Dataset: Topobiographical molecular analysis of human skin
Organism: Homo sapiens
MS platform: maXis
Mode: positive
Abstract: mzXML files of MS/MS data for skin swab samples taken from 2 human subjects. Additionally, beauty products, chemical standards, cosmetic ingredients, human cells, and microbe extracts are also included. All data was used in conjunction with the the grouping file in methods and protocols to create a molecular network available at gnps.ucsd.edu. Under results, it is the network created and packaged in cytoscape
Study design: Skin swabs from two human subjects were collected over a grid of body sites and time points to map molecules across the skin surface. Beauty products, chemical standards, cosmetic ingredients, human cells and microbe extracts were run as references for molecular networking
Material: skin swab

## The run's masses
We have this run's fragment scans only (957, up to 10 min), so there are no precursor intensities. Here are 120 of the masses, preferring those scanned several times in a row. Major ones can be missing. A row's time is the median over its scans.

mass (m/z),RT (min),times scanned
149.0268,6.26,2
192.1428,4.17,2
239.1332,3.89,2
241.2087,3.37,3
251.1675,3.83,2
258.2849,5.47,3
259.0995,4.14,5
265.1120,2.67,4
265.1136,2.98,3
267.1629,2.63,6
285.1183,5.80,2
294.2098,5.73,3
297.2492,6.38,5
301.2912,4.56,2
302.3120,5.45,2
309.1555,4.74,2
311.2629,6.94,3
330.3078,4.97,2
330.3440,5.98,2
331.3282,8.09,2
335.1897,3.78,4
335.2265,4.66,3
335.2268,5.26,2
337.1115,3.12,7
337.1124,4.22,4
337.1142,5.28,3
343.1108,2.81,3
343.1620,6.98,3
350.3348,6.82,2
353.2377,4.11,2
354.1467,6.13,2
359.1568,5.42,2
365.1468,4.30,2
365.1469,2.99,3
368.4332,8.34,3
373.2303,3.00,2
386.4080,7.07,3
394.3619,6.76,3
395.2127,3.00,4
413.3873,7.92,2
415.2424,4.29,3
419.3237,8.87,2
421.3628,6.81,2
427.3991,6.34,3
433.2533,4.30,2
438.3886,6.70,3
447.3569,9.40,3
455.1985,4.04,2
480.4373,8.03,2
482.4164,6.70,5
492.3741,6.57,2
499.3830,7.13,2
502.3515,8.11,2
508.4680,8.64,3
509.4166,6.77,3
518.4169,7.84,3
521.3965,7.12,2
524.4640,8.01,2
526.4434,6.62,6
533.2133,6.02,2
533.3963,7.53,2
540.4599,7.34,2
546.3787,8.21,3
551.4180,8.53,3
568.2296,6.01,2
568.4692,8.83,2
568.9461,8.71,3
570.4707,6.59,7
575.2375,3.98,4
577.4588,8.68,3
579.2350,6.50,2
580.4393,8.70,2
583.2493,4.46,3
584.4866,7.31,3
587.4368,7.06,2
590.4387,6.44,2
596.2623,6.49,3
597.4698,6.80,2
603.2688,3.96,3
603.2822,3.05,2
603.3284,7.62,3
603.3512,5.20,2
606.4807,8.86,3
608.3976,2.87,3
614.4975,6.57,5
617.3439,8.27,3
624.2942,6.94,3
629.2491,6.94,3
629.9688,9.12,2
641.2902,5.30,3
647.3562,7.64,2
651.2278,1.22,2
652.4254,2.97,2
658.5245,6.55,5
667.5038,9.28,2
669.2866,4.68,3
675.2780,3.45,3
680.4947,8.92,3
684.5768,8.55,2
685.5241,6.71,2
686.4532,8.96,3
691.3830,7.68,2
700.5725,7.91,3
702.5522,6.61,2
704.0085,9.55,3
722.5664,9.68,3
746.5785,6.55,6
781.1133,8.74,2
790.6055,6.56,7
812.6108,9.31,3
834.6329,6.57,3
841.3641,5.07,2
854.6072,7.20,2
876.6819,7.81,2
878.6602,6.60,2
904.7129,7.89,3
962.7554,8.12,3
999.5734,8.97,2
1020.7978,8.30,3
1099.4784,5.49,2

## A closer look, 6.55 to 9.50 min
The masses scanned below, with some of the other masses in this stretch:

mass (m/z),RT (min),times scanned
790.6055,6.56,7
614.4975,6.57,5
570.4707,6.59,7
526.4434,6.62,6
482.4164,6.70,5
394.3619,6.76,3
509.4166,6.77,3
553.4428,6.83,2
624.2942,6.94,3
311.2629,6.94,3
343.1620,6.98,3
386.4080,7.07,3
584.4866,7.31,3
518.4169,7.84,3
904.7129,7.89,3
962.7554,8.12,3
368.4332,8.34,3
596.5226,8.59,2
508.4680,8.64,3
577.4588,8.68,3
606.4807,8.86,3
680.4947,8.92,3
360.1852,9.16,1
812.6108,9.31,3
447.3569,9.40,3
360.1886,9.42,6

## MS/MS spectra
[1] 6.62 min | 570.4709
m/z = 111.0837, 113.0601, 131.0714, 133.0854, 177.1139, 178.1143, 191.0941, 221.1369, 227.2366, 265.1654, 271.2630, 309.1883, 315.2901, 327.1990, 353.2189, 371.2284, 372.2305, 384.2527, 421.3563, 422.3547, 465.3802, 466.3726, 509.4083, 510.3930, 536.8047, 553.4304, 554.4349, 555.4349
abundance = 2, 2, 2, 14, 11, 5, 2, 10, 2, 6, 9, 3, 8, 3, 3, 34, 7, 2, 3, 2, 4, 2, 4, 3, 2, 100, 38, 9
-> Ion formula probably C33H64NO6+. The call may need more than this one scan.

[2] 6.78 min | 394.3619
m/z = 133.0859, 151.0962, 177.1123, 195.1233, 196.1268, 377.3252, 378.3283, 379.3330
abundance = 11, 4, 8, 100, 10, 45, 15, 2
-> Ion formula probably C23H49NNaO2+. This ion alone may not settle the call.

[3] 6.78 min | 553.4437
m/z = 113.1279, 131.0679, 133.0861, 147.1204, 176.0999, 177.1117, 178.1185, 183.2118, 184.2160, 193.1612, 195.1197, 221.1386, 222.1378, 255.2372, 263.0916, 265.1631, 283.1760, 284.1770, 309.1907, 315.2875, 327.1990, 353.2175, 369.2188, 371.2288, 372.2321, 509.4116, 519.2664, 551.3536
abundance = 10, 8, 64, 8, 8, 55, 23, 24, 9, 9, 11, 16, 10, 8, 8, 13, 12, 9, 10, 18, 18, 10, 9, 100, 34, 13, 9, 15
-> Ion formula probably C28H61N2O8+. This ion alone may not settle the call.
Assigned peaks:
131.0679: C6H11O3+
183.2118: C13H27+
195.1197: C8H19O5+
265.1631: C12H25O6+
309.1907: C14H29O7+
315.2875: C19H39O3+
327.1990: C14H31O8+
353.2175: C16H33O8+
369.2188: C15H33N2O8+
509.4116: C26H57N2O7+

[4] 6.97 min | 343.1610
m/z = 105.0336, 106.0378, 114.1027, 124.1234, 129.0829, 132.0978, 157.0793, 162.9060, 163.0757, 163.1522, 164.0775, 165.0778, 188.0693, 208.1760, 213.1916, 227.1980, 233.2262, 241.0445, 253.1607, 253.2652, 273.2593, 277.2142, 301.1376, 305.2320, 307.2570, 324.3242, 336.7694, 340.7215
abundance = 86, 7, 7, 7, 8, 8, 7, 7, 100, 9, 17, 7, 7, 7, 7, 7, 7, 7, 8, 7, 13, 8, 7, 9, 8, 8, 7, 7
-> Ion formula probably C19H23N2O4+. A better scan would help confirm this.
Assigned peaks:
105.0336: C7H5O+
163.0757: C10H11O2+
188.0693: C11H10NO2+

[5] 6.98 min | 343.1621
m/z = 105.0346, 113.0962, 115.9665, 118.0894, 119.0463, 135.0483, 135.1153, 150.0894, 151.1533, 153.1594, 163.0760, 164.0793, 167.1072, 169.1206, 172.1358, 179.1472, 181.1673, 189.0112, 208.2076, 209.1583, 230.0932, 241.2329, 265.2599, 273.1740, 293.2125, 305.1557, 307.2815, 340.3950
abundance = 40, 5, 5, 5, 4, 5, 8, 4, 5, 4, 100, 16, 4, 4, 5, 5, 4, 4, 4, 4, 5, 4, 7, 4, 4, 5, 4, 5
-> Ion formula probably C19H23N2O4+. A better scan would help confirm this.
Assigned peaks:
105.0346: C7H5O+
113.0962: C7H13O+
119.0463: C3H7N2O3+
135.1153: C10H15+
150.0894: C9H12NO+
163.0760: C10H11O2+
167.1072: C10H15O2+
169.1206: C10H17O2+
230.0932: C17H12N+

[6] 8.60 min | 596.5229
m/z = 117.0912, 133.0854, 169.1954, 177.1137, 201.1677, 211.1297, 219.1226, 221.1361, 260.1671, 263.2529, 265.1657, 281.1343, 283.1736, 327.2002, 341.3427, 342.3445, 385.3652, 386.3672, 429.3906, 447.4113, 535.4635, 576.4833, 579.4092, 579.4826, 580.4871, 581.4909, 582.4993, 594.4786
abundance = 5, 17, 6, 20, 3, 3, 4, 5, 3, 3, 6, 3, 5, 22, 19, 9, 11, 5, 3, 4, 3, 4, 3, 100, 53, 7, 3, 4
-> Ion formula probably C36H70NO5+.

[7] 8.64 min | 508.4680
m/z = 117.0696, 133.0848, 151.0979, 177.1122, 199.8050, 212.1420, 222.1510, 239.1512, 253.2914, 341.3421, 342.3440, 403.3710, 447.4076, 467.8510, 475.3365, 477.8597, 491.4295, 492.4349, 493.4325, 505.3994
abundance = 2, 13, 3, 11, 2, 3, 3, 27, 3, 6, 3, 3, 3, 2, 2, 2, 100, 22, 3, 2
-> Ion formula probably C32H62NO3+. A better scan would help confirm this.

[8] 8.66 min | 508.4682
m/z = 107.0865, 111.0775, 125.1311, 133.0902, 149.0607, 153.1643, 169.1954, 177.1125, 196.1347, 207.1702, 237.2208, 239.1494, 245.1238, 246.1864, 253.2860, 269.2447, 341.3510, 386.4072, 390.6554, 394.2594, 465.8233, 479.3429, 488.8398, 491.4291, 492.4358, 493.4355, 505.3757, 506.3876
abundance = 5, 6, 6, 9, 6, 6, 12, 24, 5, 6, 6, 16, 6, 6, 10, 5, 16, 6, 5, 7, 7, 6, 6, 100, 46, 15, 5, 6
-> Ion formula probably C32H62NO3+. A better scan would help confirm this.

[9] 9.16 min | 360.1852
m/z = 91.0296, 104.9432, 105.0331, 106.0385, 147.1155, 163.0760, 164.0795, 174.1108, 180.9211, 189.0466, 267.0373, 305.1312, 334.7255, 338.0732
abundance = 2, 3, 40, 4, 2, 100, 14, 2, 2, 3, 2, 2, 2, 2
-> Likely Di(propylene glycol) dibenzoate, CC(COCC(C)OC(=O)c1ccccc1)OC(=O)c1ccccc1 or a close isomer (C20H22O5, [M+NH4]+). Likely class: Benzene and substituted derivatives.
Candidates for C20H22O5 [M+NH4]+, with the chance of each:
Di(propylene glycol) dibenzoate, CC(COCC(C)OC(=O)c1ccccc1)OC(=O)c1ccccc1: 0.34
2-(2-benzoyloxypropoxy)propyl benzoate, CC(COC(=O)c1ccccc1)OCC(C)OC(=O)c1ccccc1: 0.14
2-(1-benzoyloxypropan-2-yloxy)propyl benzoate, CC(COC(=O)c1ccccc1)OC(C)COC(=O)c1ccccc1: 0.06
3-(3-benzoyloxypropoxy)propyl benzoate, O=C(OCCCOCCCOC(=O)c1ccccc1)c1ccccc1: 0.04
none of these: 0.42
Assigned peaks:
105.0331: C7H5O+
163.0760: C10H11O2+

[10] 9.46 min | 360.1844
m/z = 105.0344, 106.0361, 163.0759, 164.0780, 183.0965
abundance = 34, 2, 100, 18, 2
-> Likely Di(propylene glycol) dibenzoate, CC(COCC(C)OC(=O)c1ccccc1)OC(=O)c1ccccc1 or a close isomer (C20H22O5, [M+NH4]+).
Candidates for C20H22O5 [M+NH4]+, with the chance of each:
Di(propylene glycol) dibenzoate, CC(COCC(C)OC(=O)c1ccccc1)OC(=O)c1ccccc1: 0.34
2-(2-benzoyloxypropoxy)propyl benzoate, CC(COC(=O)c1ccccc1)OCC(C)OC(=O)c1ccccc1: 0.14
2-(1-benzoyloxypropan-2-yloxy)propyl benzoate, CC(COC(=O)c1ccccc1)OC(C)COC(=O)c1ccccc1: 0.06
3-(3-benzoyloxypropoxy)propyl benzoate, O=C(OCCCOCCCOC(=O)c1ccccc1)c1ccccc1: 0.04
none of these: 0.42
Assigned peaks:
105.0344: C7H5O+
163.0759: C10H11O2+

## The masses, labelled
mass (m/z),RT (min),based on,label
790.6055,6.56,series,"likely an ethoxylated polymer, one of a series with steps of C2H4O"
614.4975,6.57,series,"likely an ethoxylated polymer, one of a series with steps of C2H4O"
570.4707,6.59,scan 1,"tentatively C33H64NO6+, in a PEG-type series, so probably a contaminant"
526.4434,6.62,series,"likely an ethoxylated polymer, one of a series with steps of C2H4O"
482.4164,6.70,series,"likely an ethoxylated polymer, one of a series with steps of C2H4O"
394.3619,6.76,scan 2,"tentatively C23H49NNaO2+, in a PEG-type series, so probably a contaminant"
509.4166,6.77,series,"likely an ethoxylated polymer, one of a series with steps of C2H4O"
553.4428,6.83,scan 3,tentatively C28H61N2O8+
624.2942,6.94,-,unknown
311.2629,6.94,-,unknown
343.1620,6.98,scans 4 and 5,tentatively C19H23N2O4+
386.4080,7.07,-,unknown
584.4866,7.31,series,"likely an ethoxylated polymer, one of a series with steps of C2H4O"
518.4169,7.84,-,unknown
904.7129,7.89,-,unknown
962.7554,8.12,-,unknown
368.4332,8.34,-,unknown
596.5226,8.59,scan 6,"tentatively C36H70NO5+, in a PEG-type series, so probably a contaminant"
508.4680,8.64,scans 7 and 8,tentatively C32H62NO3+
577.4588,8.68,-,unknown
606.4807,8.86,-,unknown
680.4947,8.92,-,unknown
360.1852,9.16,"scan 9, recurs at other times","likely Di(propylene glycol) dibenzoate or an isomer, C20H22O5 [M+NH4]+, usually a lab contaminant (perhaps background, or a peak's tail)"
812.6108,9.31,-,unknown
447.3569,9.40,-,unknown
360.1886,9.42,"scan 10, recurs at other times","likely Di(propylene glycol) dibenzoate or an isomer, C20H22O5 [M+NH4]+, usually a lab contaminant (perhaps background, or a peak's tail)"